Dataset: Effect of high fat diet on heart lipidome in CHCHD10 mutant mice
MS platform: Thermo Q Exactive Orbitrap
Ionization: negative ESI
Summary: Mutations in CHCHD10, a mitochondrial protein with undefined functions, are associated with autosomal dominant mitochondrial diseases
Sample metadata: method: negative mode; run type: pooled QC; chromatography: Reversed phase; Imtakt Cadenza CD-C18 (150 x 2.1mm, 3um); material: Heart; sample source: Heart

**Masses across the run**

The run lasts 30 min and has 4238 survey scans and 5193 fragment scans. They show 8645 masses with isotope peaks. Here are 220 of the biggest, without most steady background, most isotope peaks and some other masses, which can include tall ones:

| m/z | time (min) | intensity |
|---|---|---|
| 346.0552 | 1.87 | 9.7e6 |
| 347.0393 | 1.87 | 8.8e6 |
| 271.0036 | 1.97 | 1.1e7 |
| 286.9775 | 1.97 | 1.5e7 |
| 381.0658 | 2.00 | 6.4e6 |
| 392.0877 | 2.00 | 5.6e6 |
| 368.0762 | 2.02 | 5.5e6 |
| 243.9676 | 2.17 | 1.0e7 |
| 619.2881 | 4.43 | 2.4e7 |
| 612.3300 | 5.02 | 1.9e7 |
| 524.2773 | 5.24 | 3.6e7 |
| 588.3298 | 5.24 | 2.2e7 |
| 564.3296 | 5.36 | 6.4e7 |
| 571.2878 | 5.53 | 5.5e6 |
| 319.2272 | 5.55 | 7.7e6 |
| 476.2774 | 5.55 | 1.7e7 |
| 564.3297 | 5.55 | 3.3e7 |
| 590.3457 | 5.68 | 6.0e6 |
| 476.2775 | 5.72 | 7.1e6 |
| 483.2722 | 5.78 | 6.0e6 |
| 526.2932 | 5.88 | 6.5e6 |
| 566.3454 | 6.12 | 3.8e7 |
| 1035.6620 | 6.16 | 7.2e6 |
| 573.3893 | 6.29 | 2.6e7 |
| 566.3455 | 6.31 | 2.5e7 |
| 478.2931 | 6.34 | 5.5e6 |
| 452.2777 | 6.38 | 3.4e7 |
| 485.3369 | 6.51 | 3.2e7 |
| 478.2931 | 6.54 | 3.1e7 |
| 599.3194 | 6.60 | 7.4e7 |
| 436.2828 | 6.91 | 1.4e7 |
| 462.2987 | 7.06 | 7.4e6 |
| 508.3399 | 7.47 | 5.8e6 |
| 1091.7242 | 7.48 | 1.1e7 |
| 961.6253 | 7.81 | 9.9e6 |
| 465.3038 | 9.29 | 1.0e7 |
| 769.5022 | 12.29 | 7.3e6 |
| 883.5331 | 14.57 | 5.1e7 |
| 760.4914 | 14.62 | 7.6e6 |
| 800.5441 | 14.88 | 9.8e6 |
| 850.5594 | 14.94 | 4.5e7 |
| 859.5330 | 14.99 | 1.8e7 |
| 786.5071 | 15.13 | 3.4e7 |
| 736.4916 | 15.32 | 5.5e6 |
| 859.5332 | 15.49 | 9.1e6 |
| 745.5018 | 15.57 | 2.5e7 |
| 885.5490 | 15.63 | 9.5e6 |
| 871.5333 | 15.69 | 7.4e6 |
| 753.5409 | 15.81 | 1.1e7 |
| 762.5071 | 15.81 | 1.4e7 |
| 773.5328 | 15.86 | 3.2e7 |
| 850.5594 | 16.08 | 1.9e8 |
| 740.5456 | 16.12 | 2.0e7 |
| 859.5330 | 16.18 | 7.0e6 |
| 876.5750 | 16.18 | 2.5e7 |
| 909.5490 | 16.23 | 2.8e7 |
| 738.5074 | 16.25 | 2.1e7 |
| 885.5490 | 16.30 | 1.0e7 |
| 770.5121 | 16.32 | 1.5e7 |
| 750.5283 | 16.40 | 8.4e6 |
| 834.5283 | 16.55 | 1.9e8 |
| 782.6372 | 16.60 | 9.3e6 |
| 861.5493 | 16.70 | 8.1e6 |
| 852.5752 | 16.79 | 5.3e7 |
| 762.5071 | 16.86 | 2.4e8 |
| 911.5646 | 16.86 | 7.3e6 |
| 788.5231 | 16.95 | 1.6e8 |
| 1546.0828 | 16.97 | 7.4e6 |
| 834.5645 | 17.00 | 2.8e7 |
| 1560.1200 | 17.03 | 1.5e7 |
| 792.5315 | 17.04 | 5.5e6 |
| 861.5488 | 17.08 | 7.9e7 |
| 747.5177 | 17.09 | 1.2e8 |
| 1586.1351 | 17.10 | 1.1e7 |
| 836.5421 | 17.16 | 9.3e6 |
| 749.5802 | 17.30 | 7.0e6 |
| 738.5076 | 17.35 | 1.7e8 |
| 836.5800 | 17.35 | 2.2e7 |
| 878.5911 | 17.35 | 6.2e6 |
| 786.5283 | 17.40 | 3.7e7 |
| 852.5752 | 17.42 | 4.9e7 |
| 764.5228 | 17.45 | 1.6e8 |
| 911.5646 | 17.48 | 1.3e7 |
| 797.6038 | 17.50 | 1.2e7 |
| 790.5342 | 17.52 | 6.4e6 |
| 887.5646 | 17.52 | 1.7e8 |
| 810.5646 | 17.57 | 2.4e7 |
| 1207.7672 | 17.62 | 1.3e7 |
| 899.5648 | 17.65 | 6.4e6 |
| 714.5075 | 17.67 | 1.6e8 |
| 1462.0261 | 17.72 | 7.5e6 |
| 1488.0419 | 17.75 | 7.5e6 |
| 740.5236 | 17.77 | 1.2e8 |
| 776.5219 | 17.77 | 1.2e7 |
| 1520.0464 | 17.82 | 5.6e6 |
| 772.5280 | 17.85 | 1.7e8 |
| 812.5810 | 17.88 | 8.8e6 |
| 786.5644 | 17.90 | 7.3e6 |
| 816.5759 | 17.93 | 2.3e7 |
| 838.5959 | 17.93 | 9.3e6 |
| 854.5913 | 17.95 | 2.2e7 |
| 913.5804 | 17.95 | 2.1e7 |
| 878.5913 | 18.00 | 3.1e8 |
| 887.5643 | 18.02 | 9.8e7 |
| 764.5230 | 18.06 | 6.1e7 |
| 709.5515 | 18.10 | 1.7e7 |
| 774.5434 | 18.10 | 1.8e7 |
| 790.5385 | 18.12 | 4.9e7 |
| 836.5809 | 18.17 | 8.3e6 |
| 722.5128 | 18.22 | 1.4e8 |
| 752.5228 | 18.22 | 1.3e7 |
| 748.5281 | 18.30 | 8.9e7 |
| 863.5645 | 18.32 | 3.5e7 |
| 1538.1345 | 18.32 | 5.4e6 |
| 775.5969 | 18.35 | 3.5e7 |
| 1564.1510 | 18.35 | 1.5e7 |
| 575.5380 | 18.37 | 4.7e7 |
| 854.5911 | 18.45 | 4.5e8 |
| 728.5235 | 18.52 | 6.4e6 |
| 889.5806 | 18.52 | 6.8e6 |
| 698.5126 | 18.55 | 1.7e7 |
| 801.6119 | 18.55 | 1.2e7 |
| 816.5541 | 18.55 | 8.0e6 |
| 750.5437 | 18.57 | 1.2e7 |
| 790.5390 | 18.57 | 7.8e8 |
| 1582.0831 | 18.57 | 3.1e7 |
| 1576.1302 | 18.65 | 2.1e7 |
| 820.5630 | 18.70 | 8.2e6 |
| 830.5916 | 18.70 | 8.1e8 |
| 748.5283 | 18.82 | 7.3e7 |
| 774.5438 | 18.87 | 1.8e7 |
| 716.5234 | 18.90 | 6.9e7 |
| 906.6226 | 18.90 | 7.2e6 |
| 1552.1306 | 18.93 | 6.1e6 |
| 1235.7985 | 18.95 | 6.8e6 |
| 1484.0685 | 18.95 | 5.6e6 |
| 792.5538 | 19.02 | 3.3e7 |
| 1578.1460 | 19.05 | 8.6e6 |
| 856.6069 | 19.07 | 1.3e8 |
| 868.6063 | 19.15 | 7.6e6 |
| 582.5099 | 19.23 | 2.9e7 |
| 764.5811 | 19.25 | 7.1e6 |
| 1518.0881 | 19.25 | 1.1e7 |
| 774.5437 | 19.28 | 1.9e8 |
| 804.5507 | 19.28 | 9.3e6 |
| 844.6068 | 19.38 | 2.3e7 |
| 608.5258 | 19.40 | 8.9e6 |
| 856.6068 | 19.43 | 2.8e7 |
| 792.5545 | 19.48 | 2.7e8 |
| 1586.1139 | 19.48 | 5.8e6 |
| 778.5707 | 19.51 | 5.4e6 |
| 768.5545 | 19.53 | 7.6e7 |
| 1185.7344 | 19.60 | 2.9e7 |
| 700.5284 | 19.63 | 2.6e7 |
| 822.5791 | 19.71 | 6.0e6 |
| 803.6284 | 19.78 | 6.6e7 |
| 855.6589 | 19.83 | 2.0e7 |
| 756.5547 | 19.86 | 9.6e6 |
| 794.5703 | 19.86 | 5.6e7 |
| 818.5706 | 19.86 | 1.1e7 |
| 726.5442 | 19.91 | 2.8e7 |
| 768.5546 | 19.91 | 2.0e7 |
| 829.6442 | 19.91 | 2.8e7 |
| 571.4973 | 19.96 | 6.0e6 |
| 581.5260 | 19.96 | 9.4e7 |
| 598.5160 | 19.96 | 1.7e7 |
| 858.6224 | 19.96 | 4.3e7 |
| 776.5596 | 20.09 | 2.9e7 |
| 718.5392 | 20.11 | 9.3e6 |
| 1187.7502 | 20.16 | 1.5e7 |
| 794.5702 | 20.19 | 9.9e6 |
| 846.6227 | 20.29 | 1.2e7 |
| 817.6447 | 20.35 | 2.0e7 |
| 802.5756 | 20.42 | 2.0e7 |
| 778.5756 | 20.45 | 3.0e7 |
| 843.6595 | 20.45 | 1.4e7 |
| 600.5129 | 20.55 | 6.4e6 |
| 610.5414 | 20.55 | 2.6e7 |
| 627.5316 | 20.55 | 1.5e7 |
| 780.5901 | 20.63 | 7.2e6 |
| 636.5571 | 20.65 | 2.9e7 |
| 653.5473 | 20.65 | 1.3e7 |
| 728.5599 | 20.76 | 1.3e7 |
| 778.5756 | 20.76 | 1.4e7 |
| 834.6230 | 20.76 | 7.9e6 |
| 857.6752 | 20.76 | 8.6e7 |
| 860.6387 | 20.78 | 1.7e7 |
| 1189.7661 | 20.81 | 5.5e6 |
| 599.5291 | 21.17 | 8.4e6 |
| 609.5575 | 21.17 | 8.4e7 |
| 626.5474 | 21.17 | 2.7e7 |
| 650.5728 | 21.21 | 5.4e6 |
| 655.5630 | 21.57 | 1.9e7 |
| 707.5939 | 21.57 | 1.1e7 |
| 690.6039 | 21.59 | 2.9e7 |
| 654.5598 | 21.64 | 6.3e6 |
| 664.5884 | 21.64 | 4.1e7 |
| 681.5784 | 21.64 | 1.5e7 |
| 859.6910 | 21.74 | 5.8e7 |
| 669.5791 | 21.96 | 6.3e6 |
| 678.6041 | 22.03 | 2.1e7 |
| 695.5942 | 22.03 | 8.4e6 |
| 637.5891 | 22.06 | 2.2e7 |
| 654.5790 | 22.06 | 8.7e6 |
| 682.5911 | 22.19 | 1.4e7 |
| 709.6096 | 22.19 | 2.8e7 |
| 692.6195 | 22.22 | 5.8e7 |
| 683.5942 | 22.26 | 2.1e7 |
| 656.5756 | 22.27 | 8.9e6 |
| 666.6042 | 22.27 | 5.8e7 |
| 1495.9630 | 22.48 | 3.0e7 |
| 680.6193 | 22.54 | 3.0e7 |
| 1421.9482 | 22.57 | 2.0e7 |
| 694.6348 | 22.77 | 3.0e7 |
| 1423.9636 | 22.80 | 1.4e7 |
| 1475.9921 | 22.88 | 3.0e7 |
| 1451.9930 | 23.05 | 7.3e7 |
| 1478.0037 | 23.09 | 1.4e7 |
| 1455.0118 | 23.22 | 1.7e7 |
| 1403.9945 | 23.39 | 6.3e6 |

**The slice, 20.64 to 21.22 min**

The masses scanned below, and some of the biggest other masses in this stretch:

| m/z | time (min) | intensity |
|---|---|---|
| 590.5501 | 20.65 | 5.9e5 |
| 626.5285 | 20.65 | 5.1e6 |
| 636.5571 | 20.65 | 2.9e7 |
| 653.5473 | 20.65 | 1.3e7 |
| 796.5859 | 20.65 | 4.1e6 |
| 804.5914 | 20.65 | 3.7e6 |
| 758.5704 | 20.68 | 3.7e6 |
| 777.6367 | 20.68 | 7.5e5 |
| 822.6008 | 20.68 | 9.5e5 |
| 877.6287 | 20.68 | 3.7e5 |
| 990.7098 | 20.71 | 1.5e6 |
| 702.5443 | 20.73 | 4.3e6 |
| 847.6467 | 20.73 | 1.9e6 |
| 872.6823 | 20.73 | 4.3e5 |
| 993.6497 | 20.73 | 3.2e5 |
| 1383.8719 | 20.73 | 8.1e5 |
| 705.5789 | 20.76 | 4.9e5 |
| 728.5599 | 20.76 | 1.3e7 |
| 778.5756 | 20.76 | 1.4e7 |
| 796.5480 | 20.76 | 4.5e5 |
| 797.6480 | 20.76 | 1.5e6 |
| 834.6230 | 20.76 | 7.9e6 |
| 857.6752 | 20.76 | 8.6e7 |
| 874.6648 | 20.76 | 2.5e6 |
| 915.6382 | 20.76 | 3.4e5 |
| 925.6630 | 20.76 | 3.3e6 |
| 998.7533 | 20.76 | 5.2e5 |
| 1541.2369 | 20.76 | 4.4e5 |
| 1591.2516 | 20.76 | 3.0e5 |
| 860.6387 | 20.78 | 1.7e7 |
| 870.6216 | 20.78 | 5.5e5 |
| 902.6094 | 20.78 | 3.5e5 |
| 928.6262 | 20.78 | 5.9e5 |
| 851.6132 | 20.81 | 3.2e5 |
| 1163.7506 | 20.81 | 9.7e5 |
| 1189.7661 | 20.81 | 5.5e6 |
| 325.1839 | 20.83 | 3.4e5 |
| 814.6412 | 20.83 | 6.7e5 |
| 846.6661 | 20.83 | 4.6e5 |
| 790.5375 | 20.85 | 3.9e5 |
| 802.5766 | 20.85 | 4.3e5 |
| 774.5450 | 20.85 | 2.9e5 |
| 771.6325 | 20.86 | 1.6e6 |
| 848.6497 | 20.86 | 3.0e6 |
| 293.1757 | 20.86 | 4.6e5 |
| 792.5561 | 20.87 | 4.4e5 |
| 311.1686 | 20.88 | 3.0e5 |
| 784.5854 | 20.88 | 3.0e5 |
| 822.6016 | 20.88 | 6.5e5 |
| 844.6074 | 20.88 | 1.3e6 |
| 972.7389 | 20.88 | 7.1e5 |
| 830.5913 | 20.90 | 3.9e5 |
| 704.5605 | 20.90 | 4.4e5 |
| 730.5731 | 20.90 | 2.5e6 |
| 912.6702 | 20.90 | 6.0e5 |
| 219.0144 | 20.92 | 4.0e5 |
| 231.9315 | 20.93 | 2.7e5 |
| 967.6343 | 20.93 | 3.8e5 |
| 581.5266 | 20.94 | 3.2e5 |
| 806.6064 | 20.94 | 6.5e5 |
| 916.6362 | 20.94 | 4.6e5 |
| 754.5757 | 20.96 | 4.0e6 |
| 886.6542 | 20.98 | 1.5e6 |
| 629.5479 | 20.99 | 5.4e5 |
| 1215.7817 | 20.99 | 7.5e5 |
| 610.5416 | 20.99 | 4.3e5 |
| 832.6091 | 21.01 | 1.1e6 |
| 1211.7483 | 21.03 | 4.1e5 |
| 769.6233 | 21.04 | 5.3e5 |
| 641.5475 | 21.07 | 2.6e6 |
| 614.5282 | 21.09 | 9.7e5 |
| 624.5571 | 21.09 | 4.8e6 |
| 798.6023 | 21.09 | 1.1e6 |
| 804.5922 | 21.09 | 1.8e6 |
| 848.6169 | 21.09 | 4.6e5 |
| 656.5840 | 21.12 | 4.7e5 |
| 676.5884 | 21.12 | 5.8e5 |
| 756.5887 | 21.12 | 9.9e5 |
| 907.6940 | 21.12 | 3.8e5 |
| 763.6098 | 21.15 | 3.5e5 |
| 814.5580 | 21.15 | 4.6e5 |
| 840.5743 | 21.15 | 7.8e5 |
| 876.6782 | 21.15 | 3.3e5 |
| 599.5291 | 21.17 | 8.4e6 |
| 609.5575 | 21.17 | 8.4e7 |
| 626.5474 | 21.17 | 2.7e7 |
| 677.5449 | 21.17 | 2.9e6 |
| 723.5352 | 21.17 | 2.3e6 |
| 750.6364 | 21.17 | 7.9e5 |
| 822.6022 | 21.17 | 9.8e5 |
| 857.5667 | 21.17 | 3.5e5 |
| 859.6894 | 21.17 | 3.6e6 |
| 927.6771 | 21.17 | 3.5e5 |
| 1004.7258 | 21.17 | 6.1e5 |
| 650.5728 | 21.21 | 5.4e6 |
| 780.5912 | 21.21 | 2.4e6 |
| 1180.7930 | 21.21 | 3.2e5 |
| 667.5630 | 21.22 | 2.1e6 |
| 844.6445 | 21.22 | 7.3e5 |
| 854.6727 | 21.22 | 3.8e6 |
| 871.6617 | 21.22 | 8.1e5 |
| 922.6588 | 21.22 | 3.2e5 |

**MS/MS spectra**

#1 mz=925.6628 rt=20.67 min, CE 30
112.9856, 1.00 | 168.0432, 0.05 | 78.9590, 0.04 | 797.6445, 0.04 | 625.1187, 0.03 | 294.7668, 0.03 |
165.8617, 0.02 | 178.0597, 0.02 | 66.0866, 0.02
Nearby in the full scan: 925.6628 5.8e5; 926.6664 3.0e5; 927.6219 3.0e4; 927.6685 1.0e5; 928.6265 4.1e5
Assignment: Ion formula C49H95N2NaO10P-; adduct and structure open. Another ion of the same compound would help confirm this.
Assigned peaks:
- 78.9590 = O3P-
- 112.9856 = C2H2NaO4-

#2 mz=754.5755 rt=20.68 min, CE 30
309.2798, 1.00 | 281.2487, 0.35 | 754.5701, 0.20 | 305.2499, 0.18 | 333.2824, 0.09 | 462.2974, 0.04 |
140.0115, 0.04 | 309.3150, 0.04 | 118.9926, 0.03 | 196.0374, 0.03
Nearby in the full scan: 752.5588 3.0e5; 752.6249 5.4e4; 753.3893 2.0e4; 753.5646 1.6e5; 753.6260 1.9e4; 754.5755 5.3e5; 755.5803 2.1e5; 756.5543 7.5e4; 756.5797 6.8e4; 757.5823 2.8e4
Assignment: Ion C43H81NO7P-, likely [M-H]- of C43H82NO7P; structure open. Class: Glycerophospholipids.
Assigned peaks:
- 140.0115 = C2H7NO4P-
- 281.2487 = C18H33O2-
- 309.2798 = C20H37O2-
- 462.2974 = C23H45NO6P-
- 754.5701 = C43H81NO7P- precursor

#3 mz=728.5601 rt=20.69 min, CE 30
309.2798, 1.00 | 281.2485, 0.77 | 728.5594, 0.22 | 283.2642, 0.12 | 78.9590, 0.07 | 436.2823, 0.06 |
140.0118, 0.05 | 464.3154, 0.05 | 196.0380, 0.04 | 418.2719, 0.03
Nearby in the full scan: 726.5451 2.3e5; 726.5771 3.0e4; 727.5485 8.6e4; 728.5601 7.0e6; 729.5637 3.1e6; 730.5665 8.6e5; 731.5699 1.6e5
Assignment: Ion formula C41H79NO7P-; adduct and structure open.
Assigned peaks:
- 78.9590 = O3P-
- 140.0118 = C2H7NO4P-
- 196.0380 = C5H11NO5P-
- 281.2485 = C18H33O2-
- 283.2642 = C18H35O2-
- 309.2798 = C20H37O2-
- 436.2823 = C21H43NO6P-
- 464.3154 = C23H47NO6P-
- 728.5594 = C41H79NO7P- precursor

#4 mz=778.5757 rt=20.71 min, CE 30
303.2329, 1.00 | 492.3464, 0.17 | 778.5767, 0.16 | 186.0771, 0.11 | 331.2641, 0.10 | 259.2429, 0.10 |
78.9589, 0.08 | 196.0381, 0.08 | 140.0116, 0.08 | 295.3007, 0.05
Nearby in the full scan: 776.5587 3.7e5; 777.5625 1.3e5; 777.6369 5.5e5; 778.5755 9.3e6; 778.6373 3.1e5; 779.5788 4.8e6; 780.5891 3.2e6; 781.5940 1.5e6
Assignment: Ion formula C45H81NO7P-; adduct and structure open. Class: Glycerophospholipids.
Assigned peaks:
- 78.9589 = O3P-
- 140.0116 = C2H7NO4P-
- 186.0771 = C8H12NO4-
- 196.0381 = C5H11NO5P-
- 259.2429 = C19H31-
- 295.3007 = C20H39O-
- 303.2329 = C20H31O2-
- 331.2641 = C22H35O2-
- 492.3464 = C25H51NO6P-
- 778.5767 = C45H81NO7P- precursor

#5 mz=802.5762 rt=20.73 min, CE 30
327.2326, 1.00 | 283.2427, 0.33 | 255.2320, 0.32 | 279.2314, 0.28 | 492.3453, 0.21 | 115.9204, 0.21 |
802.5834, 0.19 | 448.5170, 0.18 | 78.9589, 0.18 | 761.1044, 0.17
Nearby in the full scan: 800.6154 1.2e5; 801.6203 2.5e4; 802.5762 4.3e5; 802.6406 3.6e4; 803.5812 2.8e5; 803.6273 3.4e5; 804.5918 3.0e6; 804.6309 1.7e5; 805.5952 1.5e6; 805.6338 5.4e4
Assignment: Ion C47H81NO7P-, likely [M-H]- of C47H82NO7P; structure open. Class: Glycerophospholipids.
Assigned peaks:
- 78.9589 = O3P-
- 255.2320 = C16H31O2-
- 283.2427 = C21H31-
- 327.2326 = C22H31O2-
- 492.3453 = C25H51NO6P-
- 802.5834 = C47H81NO7P- precursor

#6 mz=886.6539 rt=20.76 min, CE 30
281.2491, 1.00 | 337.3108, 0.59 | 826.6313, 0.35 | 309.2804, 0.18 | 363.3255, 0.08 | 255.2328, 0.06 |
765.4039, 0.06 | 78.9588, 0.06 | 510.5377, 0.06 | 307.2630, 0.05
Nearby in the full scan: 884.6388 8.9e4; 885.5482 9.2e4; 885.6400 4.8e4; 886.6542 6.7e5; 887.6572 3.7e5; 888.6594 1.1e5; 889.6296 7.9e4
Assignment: The fragments point to phosphatidylcholine: PC 18:1_22:1, C48H92NO8P, [M+HCOO]-.
Assigned peaks:
- 78.9588 = O3P-
- 255.2328 = C16H31O2-
- 281.2491 = C18H33O2-
- 309.2804 = C20H37O2-
- 337.3108 = C22H41O2-
- 363.3255 = C24H43O2-
- 826.6313 = C47H89NO8P-

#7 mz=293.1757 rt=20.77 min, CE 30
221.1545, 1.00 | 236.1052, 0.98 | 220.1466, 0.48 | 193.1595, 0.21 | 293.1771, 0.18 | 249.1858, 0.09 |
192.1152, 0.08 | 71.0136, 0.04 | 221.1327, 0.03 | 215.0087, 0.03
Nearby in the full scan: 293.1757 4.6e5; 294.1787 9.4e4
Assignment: [M-H]- of C17H26O4; probably CC(C)(C)C1=CC(O)(CCC(=O)O)C=C(C(C)(C)C)C1=O or a near isomer.
Candidates for C17H26O4 [M-H]-, with the chance of each:
- CC(C)(C)C1=CC(O)(CCC(=O)O)C=C(C(C)(C)C)C1=O 0.45
- other 0.55
Assigned peaks:
- 193.1595 = C13H21O-
- 220.1466 = C14H20O2-•
- 221.1545 = C14H21O2-
- 236.1052 = C13H16O4-•
- 249.1858 = C16H25O2-
- 293.1771 = C17H25O4- precursor

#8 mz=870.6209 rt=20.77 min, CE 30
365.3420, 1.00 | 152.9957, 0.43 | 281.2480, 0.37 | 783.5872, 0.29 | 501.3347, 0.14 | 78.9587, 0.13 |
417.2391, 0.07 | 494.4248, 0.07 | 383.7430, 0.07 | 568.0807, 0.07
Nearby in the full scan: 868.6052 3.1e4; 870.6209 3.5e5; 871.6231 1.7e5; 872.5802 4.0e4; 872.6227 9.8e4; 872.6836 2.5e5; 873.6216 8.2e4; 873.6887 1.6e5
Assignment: Lipid: PS 18:1_24:1 (C48H90NO10P, [M-H]-).
Assigned peaks:
- 78.9587 = O3P-
- 152.9957 = C3H6O5P-
- 281.2480 = C18H33O2-
- 365.3420 = C24H45O2-
- 501.3347 = C27H50O6P-

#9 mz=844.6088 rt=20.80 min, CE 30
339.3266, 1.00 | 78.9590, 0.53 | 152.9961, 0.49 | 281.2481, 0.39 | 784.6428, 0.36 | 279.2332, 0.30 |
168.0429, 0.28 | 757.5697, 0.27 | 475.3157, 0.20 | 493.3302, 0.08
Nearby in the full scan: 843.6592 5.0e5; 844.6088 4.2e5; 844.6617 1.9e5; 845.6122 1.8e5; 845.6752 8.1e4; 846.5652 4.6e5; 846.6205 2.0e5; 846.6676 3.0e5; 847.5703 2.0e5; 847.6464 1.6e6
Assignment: Ion formula C46H87NO10P-; adduct and structure open. Class: Glycerophospholipids.
Assigned peaks:
- 78.9590 = O3P-
- 152.9961 = C3H6O5P-
- 168.0429 = C4H11NO4P-
- 279.2332 = C18H31O2-
- 281.2481 = C18H33O2-
- 339.3266 = C22H43O2-
- 493.3302 = C25H50O7P-

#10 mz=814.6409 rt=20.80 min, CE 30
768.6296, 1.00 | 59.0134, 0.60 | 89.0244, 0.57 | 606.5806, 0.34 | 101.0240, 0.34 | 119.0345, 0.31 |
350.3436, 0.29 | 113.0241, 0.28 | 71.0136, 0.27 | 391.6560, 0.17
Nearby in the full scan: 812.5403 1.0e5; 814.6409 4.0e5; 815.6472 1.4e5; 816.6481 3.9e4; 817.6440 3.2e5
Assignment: Ion formula C46H88NO10-; adduct and structure open.
Assigned peaks:
- 59.0134 = C2H3O2-
- 71.0136 = C3H3O2-
- 89.0244 = C3H5O3-
- 101.0240 = C4H5O3-
- 113.0241 = C5H5O3-
- 119.0345 = C4H7O4-
- 350.3436 = C23H44NO-
- 606.5806 = C39H76NO3-

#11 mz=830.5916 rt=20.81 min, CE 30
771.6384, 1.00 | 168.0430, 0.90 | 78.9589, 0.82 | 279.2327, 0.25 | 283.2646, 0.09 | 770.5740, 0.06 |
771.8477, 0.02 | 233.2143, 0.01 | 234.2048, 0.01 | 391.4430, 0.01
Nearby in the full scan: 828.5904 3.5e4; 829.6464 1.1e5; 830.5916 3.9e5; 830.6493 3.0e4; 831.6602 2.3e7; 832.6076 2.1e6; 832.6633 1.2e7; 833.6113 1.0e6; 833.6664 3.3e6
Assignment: [M+HCOO]- of PC 18:0_18:2, C44H84NO8P (rule-based lipid annotation).
Assigned peaks:
- 78.9589 = O3P-
- 168.0430 = C4H11NO4P-
- 279.2327 = C18H31O2-
- 283.2646 = C18H35O2-

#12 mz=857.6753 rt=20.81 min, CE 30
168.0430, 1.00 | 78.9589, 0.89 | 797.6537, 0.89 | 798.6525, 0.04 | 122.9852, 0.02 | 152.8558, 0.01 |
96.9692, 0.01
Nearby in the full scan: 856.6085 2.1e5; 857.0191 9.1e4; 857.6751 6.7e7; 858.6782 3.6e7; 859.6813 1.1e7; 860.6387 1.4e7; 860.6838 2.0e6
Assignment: SM 42:2;O2, C47H93N2O6P, [M+HCOO]-; sphingomyelin by its class-specific fragments.
Assigned peaks:
- 78.9589 = O3P-
- 168.0430 = C4H11NO4P-
- 797.6537 = C46H90N2O6P-

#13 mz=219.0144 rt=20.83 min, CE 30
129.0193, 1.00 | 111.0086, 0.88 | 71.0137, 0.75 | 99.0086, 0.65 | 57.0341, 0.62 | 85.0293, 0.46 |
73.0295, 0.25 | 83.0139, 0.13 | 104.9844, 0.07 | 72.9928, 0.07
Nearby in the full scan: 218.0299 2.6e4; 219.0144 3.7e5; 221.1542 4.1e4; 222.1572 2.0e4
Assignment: Ion formula C7H7O8-; adduct and structure open.
Assigned peaks:
- 57.0341 = C3H5O-
- 71.0137 = C3H3O2-
- 72.9928 = C2HO3-
- 73.0295 = C3H5O2-
- 83.0139 = C4H3O2-
- 85.0293 = C4H5O2-
- 99.0086 = C4H3O3-
- 111.0086 = C5H3O3-
- 129.0193 = C5H5O4-

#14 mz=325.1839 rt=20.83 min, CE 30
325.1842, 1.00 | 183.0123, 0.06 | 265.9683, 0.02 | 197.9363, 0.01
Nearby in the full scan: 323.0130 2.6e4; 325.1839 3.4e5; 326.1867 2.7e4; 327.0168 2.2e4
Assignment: Best ion formula, uncertain: C18H29O3S-.
Assigned peaks:
- 183.0123 = C8H7O3S-
- 325.1842 = C18H29O3S- precursor

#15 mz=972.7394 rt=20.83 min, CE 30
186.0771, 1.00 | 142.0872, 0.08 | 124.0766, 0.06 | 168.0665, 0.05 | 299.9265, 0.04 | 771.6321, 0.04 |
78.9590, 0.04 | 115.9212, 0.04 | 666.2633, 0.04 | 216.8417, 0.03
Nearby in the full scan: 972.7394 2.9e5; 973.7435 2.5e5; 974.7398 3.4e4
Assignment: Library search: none. No formula scored well.

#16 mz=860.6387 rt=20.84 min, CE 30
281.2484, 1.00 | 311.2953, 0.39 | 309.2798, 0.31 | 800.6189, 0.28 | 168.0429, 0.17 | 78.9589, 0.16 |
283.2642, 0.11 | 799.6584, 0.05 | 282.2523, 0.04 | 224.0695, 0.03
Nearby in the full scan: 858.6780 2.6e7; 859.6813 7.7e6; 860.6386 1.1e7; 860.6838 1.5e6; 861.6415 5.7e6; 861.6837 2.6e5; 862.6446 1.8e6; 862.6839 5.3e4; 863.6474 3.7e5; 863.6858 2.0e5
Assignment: PC 18:1_20:0, C46H90NO8P, [M+HCOO]-; phosphatidylcholine by its class-specific fragments.
Assigned peaks:
- 78.9589 = O3P-
- 168.0429 = C4H11NO4P-
- 281.2484 = C18H33O2-
- 283.2642 = C18H35O2-
- 309.2798 = C20H37O2-
- 311.2953 = C20H39O2-
- 800.6189 = C45H87NO8P-

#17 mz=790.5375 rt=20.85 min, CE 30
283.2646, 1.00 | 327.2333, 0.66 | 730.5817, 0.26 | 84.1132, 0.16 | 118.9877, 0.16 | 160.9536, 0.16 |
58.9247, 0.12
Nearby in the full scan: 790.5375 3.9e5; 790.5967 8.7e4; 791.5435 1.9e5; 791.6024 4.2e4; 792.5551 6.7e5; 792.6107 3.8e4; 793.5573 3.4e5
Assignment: Best ion formula, uncertain: C45H77NO8P-.
Assigned peaks:
- 283.2646 = C18H35O2-
- 327.2333 = C22H31O2-

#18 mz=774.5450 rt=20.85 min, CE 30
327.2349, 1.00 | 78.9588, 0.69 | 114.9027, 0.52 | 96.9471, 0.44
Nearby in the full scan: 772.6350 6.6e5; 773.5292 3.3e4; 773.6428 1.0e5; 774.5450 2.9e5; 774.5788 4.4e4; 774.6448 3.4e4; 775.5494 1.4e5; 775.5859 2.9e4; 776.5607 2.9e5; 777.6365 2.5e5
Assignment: Best ion formula, uncertain: C45H77NO7P-. A better scan would help confirm this.

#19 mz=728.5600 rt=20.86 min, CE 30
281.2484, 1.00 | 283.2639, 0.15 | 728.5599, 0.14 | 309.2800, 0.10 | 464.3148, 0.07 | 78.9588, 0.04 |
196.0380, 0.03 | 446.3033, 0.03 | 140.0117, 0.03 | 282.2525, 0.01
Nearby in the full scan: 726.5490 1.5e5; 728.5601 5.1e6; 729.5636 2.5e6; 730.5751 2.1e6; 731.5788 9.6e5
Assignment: Ion C41H79NO7P-, likely [M-H]- of C41H80NO7P; structure open. Class: Glycerophospholipids.
Assigned peaks:
- 281.2484 = C18H33O2-
- 283.2639 = C18H35O2-
- 309.2800 = C20H37O2-
- 464.3148 = C23H47NO6P-
- 728.5599 = C41H79NO7P- precursor

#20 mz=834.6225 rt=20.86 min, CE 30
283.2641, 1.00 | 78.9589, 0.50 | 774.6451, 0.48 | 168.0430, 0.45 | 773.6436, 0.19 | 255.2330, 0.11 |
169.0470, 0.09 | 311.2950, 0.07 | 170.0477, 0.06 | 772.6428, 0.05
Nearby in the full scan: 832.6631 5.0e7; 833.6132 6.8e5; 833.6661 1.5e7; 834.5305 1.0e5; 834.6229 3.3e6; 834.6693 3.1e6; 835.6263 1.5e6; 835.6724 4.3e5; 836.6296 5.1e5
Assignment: Probably PC 36:0, C44H88NO8P, as [M+HCOO]-.
Assigned peaks:
- 78.9589 = O3P-
- 168.0430 = C4H11NO4P-
- 255.2330 = C16H31O2-
- 283.2641 = C18H35O2-
- 311.2950 = C20H39O2-

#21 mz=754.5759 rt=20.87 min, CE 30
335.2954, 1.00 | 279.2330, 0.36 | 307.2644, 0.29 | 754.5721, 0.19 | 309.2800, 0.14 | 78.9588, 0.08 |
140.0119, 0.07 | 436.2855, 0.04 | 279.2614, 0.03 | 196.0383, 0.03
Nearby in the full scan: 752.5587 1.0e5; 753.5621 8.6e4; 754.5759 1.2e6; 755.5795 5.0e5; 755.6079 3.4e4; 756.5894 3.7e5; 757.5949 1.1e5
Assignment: Ion C43H81NO7P-, likely [M-H]- of C43H82NO7P; structure open. Class: Glycerophospholipids.
Assigned peaks:
- 78.9588 = O3P-
- 140.0119 = C2H7NO4P-
- 279.2330 = C18H31O2-
- 307.2644 = C20H35O2-
- 309.2800 = C20H37O2-
- 335.2954 = C22H39O2-
- 754.5721 = C43H81NO7P- precursor

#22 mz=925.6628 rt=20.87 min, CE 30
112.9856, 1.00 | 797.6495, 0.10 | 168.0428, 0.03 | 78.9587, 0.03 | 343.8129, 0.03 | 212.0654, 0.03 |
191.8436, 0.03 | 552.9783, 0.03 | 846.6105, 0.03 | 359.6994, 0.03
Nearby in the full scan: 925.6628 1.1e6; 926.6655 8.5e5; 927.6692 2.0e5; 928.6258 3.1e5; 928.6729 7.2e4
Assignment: Elutes with scan 12, and together they fit one molecule, C47H93N2O6P, as [M+HCOO]- there and [M+HCOO+HCOONa]- here. So this ion is probably C49H95N2NaO10P-.
Assigned peaks:
- 112.9856 = C2H2NaO4-

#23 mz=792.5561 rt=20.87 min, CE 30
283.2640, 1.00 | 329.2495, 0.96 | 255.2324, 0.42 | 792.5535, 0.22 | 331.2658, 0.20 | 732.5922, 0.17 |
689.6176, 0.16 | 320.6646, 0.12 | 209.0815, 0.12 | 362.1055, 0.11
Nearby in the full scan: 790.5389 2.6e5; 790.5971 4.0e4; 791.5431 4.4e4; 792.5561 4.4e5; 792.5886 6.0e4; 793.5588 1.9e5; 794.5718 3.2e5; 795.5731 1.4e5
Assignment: Ion C45H79NO8P-, likely [M-H]- of C45H80NO8P; structure open.
Assigned peaks:
- 209.0815 = C11H13O4-
- 255.2324 = C16H31O2-
- 283.2640 = C18H35O2-
- 792.5535 = C45H79NO8P- precursor

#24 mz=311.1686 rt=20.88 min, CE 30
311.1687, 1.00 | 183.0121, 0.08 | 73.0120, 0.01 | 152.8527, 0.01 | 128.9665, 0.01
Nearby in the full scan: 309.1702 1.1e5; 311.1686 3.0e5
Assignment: Best ion formula, uncertain: C17H27O3S-.
Candidates for C17H28O3S [M-H]-, with the chance of each:
- C11-LAS, CCCCCCC(CCCC)c1ccc(S(=O)(=O)O)cc1 0.24
- 4-undecan-3-ylbenzenesulfonic acid, CCCCCCCCC(CC)c1ccc(S(=O)(=O)O)cc1 0.08
- 4-undecylbenzenesulfonic acid, CCCCCCCCCCCc1ccc(S(=O)(=O)O)cc1 0.04
- other 0.64
Assigned peaks:
- 73.0120 = C3H5S-
- 183.0121 = C8H7O3S-
- 311.1687 = C17H27O3S- precursor

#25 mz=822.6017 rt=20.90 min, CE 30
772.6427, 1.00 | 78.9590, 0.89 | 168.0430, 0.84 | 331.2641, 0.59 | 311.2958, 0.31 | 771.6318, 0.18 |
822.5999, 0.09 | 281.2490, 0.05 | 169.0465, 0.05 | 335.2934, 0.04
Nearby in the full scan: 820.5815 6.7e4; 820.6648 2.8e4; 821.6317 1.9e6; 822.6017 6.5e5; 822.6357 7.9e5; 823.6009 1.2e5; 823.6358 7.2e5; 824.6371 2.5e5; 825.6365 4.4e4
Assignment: Best ion formula, uncertain: C47H85NO8P-. Another ion of the same compound would help confirm this. The spectrum may be mixed.
Assigned peaks:
- 78.9590 = O3P-
- 168.0430 = C4H11NO4P-
- 281.2490 = C18H33O2-
- 311.2958 = C20H39O2-
- 331.2641 = C22H35O2-
- 822.5999 = C47H85NO8P- precursor

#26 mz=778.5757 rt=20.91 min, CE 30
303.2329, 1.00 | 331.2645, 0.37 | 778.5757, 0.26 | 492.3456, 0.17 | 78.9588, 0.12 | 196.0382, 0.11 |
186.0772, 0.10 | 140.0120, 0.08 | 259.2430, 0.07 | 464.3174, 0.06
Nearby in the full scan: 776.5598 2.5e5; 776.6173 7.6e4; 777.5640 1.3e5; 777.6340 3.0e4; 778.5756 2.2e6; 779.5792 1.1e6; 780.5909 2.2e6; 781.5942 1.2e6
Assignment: Ion C45H81NO7P-, likely [M-H]- of C45H82NO7P; structure open.
Assigned peaks:
- 78.9588 = O3P-
- 140.0120 = C2H7NO4P-
- 186.0772 = C8H12NO4-
- 196.0382 = C5H11NO5P-
- 259.2430 = C19H31-
- 303.2329 = C20H31O2-
- 331.2645 = C22H35O2-
- 492.3456 = C25H51NO6P-
- 778.5757 = C45H81NO7P- precursor

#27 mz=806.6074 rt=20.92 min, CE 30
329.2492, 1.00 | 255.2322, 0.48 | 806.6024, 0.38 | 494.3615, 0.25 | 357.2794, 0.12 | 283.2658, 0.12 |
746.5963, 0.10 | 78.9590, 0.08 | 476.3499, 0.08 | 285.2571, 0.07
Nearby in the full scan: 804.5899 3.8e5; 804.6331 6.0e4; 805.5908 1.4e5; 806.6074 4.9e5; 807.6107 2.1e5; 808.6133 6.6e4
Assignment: Ion C47H85NO7P-, likely [M-H]- of C47H86NO7P; structure open.
Assigned peaks:
- 78.9590 = O3P-
- 255.2322 = C16H31O2-
- 329.2492 = C22H33O2-
- 357.2794 = C24H37O2-
- 476.3499 = C25H51NO5P-
- 494.3615 = C25H53NO6P-
- 806.6024 = C47H85NO7P- precursor

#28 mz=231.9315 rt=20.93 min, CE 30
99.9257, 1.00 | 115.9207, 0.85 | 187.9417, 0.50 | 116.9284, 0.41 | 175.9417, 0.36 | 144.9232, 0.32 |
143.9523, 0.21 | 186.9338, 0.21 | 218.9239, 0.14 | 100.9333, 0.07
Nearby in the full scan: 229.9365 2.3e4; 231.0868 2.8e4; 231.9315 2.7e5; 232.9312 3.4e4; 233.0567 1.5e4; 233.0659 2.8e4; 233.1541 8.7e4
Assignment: Reads as inorganic or metal-containing ion.

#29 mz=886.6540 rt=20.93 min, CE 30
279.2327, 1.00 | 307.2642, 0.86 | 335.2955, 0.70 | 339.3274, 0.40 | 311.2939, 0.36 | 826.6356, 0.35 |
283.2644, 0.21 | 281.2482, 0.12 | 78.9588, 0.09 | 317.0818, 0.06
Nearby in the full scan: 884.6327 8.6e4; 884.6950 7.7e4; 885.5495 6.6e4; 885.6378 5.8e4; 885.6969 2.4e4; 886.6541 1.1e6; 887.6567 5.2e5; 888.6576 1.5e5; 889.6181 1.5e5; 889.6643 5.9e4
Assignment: Fragments are those of a phosphatidylcholine. Mass fits PC 40:2, C48H92NO8P, as [M+HCOO]-.
Assigned peaks:
- 78.9588 = O3P-
- 279.2327 = C18H31O2-
- 281.2482 = C18H33O2-
- 283.2644 = C18H35O2-
- 307.2642 = C20H35O2-
- 335.2955 = C22H39O2-
- 339.3274 = C22H43O2-

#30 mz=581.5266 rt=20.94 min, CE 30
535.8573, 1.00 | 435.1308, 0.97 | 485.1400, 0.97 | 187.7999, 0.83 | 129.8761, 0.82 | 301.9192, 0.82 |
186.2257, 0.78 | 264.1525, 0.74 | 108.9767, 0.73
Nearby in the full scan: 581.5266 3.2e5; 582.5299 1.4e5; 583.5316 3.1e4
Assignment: Best ion formula, uncertain: C35H69N2O4-. A better scan would help confirm this. Some main peaks are unassigned, so the spectrum may be mixed.

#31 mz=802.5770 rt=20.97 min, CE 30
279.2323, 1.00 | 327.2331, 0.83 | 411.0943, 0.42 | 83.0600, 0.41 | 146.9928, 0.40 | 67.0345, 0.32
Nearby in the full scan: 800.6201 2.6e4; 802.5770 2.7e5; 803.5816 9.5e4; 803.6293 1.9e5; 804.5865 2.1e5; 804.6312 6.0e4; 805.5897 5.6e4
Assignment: Ion C47H81NO7P-, likely [M-H]- of C47H82NO7P; structure open. Class: Glycerophospholipids. A better scan would help confirm this.
Assigned peaks:
- 279.2323 = C18H31O2-
- 327.2331 = C22H31O2-

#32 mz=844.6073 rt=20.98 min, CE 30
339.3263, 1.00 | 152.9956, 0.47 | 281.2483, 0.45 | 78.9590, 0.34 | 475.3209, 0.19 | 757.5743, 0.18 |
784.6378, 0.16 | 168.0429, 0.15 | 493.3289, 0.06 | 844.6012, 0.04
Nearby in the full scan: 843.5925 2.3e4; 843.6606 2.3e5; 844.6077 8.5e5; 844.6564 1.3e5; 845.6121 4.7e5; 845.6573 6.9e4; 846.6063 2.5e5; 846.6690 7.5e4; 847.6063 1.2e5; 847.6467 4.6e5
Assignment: Level 3: PS 18:1_22:0 | C46H88NO10P | [M-H]-.
Assigned peaks:
- 78.9590 = O3P-
- 152.9956 = C3H6O5P-
- 168.0429 = C4H11NO4P-
- 281.2483 = C18H33O2-
- 339.3263 = C22H43O2-
- 493.3289 = C25H50O7P-
- 757.5743 = C43H82O8P-
- 844.6012 = C46H87NO10P- precursor

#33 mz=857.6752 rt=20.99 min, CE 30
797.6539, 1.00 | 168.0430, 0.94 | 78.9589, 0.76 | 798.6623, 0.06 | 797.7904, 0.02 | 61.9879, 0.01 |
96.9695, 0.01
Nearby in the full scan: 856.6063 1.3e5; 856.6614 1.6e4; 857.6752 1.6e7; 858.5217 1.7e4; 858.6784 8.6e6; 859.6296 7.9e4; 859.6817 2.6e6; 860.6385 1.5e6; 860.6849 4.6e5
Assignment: sphingomyelin; SM 42:2;O2; C47H93N2O6P; [M+HCOO]-.
Assigned peaks:
- 78.9589 = O3P-
- 168.0430 = C4H11NO4P-
- 797.6539 = C46H90N2O6P-

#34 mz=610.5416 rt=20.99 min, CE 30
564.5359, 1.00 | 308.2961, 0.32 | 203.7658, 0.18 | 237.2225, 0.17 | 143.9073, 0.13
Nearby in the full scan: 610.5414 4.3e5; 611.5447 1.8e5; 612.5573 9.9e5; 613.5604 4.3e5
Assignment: Ion formula C37H72NO5-; adduct and structure open. Class: Sphingolipids.
Assigned peaks:
- 237.2225 = C16H29O-
- 308.2961 = C20H38NO-
- 564.5359 = C36H70NO3-

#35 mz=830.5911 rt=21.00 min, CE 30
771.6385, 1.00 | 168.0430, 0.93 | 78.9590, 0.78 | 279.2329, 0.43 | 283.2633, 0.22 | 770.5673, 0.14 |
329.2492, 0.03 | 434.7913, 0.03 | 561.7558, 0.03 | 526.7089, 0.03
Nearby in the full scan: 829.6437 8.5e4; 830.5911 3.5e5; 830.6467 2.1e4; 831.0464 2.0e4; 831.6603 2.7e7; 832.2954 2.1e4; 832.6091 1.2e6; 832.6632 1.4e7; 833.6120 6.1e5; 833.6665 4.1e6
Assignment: Fragments are those of a phosphatidylcholine. Mass fits PC 18:0_18:2, C44H84NO8P, as [M+HCOO]-.
Assigned peaks:
- 78.9590 = O3P-
- 168.0430 = C4H11NO4P-
- 279.2329 = C18H31O2-
- 283.2633 = C18H35O2-

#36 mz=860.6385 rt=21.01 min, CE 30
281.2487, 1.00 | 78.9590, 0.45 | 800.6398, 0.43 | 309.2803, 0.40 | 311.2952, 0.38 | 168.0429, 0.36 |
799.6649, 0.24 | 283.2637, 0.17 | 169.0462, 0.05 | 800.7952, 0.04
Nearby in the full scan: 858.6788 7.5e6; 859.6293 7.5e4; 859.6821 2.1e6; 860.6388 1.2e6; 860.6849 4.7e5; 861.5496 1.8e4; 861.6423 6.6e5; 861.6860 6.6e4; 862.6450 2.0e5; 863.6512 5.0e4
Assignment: Ion C47H91NO10P-, likely [M+HCOO]- of C46H90NO8P; structure open. Class: Glycerophospholipids. A better scan would help confirm this.
Assigned peaks:
- 78.9590 = O3P-
- 168.0429 = C4H11NO4P-
- 281.2487 = C18H33O2-
- 283.2637 = C18H35O2-
- 309.2803 = C20H37O2-
- 311.2952 = C20H39O2-

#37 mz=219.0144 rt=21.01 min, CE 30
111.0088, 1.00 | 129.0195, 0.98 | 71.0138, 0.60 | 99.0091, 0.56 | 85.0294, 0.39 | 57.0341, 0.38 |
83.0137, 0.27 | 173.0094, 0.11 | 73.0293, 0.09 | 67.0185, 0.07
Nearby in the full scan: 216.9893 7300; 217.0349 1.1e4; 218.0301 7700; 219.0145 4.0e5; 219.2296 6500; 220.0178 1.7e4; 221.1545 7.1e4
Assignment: Ion formula C7H7O8-; adduct and structure open.
Assigned peaks:
- 57.0341 = C3H5O-
- 67.0185 = C4H3O-
- 71.0138 = C3H3O2-
- 73.0293 = C3H5O2-
- 83.0137 = C4H3O2-
- 85.0294 = C4H5O2-
- 99.0091 = C4H3O3-
- 111.0088 = C5H3O3-
- 129.0195 = C5H5O4-
- 173.0094 = C6H5O6-

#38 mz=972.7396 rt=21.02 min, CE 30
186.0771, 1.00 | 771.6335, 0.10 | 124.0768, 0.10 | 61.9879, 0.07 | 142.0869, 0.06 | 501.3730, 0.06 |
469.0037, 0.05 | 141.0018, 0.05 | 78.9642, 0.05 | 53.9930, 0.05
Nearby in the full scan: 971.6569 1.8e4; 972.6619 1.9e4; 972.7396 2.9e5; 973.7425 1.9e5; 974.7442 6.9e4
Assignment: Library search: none. No formula scored well.

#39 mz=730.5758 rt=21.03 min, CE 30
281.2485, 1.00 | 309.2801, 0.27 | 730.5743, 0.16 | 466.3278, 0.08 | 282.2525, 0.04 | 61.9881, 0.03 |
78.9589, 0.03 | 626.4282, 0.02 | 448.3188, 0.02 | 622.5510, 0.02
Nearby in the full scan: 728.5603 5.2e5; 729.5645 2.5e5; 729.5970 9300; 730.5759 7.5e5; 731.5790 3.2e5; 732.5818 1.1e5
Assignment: Ion C41H81NO7P-, likely [M-H]- of C41H82NO7P; structure open. Class: Glycerophospholipids.
Assigned peaks:
- 281.2485 = C18H33O2-
- 309.2801 = C20H37O2-
- 730.5743 = C41H81NO7P- precursor

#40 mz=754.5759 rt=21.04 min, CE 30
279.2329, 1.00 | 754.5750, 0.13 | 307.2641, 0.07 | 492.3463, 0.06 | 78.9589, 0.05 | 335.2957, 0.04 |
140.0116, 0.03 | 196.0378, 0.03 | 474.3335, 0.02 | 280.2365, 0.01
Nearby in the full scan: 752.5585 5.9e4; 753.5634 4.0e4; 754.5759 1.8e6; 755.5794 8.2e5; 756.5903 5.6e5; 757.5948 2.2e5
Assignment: Lipid PE O-38:3 (C43H82NO7P, [M-H]-); chains and positions are not fixed.
Assigned peaks:
- 78.9589 = O3P-
- 279.2329 = C18H31O2-
- 307.2641 = C20H35O2-
- 492.3463 = C25H51NO6P-
- 754.5750 = C43H81NO7P- precursor

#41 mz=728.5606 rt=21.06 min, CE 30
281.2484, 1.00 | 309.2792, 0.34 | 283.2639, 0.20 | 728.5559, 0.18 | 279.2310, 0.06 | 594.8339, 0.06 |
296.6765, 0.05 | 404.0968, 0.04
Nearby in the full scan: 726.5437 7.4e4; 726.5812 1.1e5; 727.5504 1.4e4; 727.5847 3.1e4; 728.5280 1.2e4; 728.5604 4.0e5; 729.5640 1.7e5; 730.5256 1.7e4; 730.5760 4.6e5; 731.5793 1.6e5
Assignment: Lipid PE O-36:2 (C41H80NO7P, [M-H]-); chains and positions are not fixed.
Assigned peaks:
- 281.2484 = C18H33O2-
- 283.2639 = C18H35O2-
- 309.2792 = C20H37O2-
- 728.5559 = C41H79NO7P- precursor

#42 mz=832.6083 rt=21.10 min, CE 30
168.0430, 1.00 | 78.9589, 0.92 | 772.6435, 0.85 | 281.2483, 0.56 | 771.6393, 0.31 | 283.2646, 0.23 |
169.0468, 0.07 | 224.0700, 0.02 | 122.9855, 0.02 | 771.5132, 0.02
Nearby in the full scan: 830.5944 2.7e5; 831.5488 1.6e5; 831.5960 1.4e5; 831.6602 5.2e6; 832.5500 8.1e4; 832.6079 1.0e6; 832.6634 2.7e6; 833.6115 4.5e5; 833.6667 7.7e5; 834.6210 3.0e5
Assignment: Tentatively the lipid PC 36:1 (C44H86NO8P, [M+HCOO]-). The spectrum may be mixed.
Assigned peaks:
- 78.9589 = O3P-
- 168.0430 = C4H11NO4P-
- 281.2483 = C18H33O2-
- 283.2646 = C18H35O2-

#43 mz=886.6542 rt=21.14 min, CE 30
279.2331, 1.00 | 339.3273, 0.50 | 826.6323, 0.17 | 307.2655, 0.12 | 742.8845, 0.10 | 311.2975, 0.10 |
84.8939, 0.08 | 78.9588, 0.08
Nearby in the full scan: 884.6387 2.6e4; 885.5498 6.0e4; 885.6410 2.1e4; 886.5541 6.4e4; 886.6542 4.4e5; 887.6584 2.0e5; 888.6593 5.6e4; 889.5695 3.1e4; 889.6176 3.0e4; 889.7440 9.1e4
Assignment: PC 18:2_22:0, C48H92NO8P, [M+HCOO]-; phosphatidylcholine by its class-specific fragments. Chain lengths come from the fragments; sn-positions and double-bond positions are open.
Assigned peaks:
- 78.9588 = O3P-
- 279.2331 = C18H31O2-
- 339.3273 = C22H43O2-
- 826.6323 = C47H89NO8P-

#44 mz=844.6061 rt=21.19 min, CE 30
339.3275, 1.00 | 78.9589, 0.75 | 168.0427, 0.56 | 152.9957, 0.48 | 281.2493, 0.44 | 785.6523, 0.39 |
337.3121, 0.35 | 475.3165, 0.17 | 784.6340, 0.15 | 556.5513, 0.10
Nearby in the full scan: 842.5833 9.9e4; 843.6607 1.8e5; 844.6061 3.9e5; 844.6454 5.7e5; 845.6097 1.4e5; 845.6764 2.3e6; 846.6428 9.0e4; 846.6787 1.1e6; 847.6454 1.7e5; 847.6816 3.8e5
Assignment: Ion formula C46H87NO10P-; adduct and structure open. Another ion of the same compound would help confirm this.
Assigned peaks:
- 78.9589 = O3P-
- 152.9957 = C3H6O5P-
- 168.0427 = C4H11NO4P-
- 281.2493 = C18H33O2-
- 337.3121 = C22H41O2-
- 339.3275 = C22H43O2-

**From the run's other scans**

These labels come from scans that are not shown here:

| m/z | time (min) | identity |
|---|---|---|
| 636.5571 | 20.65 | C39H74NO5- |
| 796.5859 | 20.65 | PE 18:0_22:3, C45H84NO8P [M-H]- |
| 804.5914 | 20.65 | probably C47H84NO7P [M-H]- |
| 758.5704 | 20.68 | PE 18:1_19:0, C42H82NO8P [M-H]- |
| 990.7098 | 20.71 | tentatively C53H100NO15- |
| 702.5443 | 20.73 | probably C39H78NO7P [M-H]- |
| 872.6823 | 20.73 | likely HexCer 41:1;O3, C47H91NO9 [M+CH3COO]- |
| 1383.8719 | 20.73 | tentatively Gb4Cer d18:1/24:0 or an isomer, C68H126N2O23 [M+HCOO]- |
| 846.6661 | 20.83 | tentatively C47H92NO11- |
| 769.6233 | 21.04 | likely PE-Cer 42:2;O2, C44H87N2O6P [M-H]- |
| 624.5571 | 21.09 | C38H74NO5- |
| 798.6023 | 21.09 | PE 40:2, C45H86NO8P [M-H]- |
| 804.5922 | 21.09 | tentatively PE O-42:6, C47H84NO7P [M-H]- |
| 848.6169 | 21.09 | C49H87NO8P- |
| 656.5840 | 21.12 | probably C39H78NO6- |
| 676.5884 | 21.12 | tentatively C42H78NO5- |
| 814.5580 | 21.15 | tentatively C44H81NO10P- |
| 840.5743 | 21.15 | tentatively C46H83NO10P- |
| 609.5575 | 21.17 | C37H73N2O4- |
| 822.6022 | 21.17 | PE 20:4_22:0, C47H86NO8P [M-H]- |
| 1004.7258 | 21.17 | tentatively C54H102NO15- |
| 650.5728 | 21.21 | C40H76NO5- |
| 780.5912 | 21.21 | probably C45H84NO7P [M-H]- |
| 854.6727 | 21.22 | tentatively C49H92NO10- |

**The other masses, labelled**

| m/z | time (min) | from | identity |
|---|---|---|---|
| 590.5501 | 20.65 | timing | probably [M-H]- of the molecule that gives 636.5571 (C38H73NO3) |
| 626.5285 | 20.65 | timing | probably [M+Cl]- of the molecule that gives 636.5571 (C38H73NO3) |
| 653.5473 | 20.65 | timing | probably [M+NO3]- of the molecule that gives 636.5571 (C38H73NO3) |
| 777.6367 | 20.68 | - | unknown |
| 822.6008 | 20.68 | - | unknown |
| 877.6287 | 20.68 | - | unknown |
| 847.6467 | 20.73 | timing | probably [M+Cl]- of the molecule that gives 857.6752 (SM 42:2;O2) |
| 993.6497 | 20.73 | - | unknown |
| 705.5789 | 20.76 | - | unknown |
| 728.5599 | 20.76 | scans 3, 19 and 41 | PE O-36:2, C41H80NO7P [M-H]- |
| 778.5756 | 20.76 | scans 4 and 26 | probably C45H82NO7P [M-H]- |
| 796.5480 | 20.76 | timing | probably [M-H+HCOONa]- of the molecule that gives 728.5599 (PE O-36:2) |
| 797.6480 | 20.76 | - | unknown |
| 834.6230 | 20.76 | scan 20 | likely PC 36:0, C44H88NO8P [M+HCOO]- |
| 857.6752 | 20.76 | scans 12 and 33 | SM 42:2;O2, C47H93N2O6P [M+HCOO]- |
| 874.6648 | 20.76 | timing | probably [M+NO3]- of the molecule that gives 857.6752 (SM 42:2;O2) |
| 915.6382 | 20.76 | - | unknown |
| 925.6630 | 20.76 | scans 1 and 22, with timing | probably [M+HCOO+HCOONa]- of the molecule that gives 857.6752 (SM 42:2;O2) |
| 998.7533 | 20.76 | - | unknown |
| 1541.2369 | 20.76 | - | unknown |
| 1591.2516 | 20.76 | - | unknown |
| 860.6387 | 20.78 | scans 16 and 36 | PC 18:1_20:0, C46H90NO8P [M+HCOO]- |
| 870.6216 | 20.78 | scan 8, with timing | PS 18:1_24:1, C48H90NO10P [M-H]-, though it may just be [M-H+CH3COONa]- of the molecule that gives 834.6230 (likely PC 36:0) |
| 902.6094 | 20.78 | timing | probably [M+HCOO+HCOONa]- of the molecule that gives 834.6230 (likely PC 36:0) |
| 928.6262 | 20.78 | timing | probably [M+HCOO+HCOONa]- of the molecule that gives 860.6387 (PC 18:1_20:0) |
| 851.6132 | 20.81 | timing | probably [M+NO3]- of the molecule that gives 834.6230 (likely PC 36:0) |
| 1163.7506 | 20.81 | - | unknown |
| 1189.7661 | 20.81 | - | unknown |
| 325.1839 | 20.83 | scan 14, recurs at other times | tentatively C18H29O3S- (perhaps background, or a peak's tail) |
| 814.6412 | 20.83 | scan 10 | C46H88NO10- |
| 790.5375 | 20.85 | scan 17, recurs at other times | tentatively C45H77NO8P- (perhaps background, or a peak's tail) |
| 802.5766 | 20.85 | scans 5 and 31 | probably C47H82NO7P [M-H]- |
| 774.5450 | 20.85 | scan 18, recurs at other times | tentatively C45H77NO7P- (perhaps background, or a peak's tail) |
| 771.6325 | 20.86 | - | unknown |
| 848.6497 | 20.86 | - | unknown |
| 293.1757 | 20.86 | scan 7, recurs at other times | likely CC(C)(C)C1=CC(O)(CCC(=O)O)C=C(C(C)(C)C)C1=O or an isomer, C17H26O4 [M-H]-, usually a lab contaminant (perhaps background, or a peak's tail) |
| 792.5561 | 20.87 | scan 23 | probably C45H80NO8P [M-H]- |
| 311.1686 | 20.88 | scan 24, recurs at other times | tentatively C17H27O3S- (perhaps background, or a peak's tail) |
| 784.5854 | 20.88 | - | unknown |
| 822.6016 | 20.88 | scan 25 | tentatively C47H85NO8P- (the spectrum may be mixed) |
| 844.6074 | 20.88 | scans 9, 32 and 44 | PS 18:1_22:0, C46H88NO10P [M-H]- |
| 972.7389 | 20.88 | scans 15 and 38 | unknown |
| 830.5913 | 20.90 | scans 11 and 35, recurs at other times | PC 18:0_18:2, C44H84NO8P [M+HCOO]- (perhaps background, or a peak's tail) |
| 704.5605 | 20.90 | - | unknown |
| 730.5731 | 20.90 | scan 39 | probably C41H82NO7P [M-H]- |
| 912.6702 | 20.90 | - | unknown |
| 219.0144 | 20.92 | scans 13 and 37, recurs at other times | C7H7O8- (perhaps background, or a peak's tail) |
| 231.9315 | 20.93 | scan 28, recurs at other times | probably an inorganic or metal-containing ion (perhaps background, or a peak's tail) |
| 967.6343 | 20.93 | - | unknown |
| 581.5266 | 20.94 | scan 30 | tentatively C35H69N2O4- (the spectrum may be mixed) |
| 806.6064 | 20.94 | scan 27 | probably C47H86NO7P [M-H]- |
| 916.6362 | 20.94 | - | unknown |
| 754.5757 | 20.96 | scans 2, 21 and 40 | PE O-38:3, C43H82NO7P [M-H]- |
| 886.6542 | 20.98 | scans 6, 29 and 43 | PC 18:1_22:1, C48H92NO8P [M+HCOO]- |
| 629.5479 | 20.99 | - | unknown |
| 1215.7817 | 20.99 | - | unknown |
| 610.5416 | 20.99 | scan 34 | C37H72NO5- |
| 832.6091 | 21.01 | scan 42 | tentatively PC 36:1, C44H86NO8P [M+HCOO]- (the spectrum may be mixed) |
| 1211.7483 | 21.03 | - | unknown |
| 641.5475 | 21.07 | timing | probably [M+NO3]- of the molecule that gives 624.5571 (C37H73NO3) |
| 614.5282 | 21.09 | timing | probably [M+Cl]- of the molecule that gives 624.5571 (C37H73NO3) |
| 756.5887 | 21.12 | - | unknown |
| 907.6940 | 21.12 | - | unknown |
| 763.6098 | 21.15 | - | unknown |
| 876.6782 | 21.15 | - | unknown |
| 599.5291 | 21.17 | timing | probably [M+Cl]- of the molecule that gives 609.5575 (C36H72N2O2) |
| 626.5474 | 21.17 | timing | probably [M+NO3]- of the molecule that gives 609.5575 (C36H72N2O2) |
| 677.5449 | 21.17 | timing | probably [M+HCOO+HCOONa]- of the molecule that gives 609.5575 (C36H72N2O2) |
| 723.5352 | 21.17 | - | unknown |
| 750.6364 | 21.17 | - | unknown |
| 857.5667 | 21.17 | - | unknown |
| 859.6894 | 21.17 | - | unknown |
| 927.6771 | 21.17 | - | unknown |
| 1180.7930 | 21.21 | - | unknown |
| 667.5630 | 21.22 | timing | probably [M+NO3]- of the molecule that gives 650.5728 (C39H75NO3) |
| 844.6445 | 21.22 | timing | probably [M+Cl]- of the molecule that gives 854.6727 (tentatively C48H91NO8) |
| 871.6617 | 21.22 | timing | probably [M+NO3]- of the molecule that gives 854.6727 (tentatively C48H91NO8) |
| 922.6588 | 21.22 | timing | probably [M+HCOO+HCOONa]- of the molecule that gives 854.6727 (tentatively C48H91NO8) |

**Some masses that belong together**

- At 20.65 min, 4 masses probably come from one molecule, C38H73NO3: 636.5571 [M+HCOO]-, 590.5501 [M-H]-, 626.5285 [M+Cl]- and 653.5473 [M+NO3]-.
- At 20.76 min, 4 masses probably come from one molecule, SM 42:2;O2 (C47H93N2O6P): 857.6752 [M+HCOO]-, 847.6467 [M+Cl]-, 874.6648 [M+NO3]- and 925.6630 [M+HCOO+HCOONa]-.
- At 20.76 min, 2 masses probably come from one molecule, PE O-36:2 (C41H80NO7P): 728.5599 [M-H]- and 796.5480 [M-H+HCOONa]-.
- At 20.76 min, 3 masses probably come from one molecule, likely PC 36:0 (C44H88NO8P): 834.6230 [M+HCOO]-, 851.6132 [M+NO3]- and 902.6094 [M+HCOO+HCOONa]-.
- At 20.78 min, 2 masses probably come from one molecule, PC 18:1_20:0 (C46H90NO8P): 860.6387 [M+HCOO]- and 928.6262 [M+HCOO+HCOONa]-.
- At 21.09 min, 3 masses probably come from one molecule, C37H73NO3: 624.5571 [M+HCOO]-, 614.5282 [M+Cl]- and 641.5475 [M+NO3]-.
- At 21.17 min, 4 masses probably come from one molecule, C36H72N2O2: 609.5575 [M+HCOO]-, 599.5291 [M+Cl]-, 626.5474 [M+NO3]- and 677.5449 [M+HCOO+HCOONa]-.
- At 21.21 min, 2 masses probably come from one molecule, C39H75NO3: 650.5728 [M+HCOO]- and 667.5630 [M+NO3]-.
- At 21.22 min, 4 masses probably come from one molecule, C48H91NO8: 854.6727 [M+HCOO]-, 844.6445 [M+Cl]-, 871.6617 [M+NO3]- and 922.6588 [M+HCOO+HCOONa]-.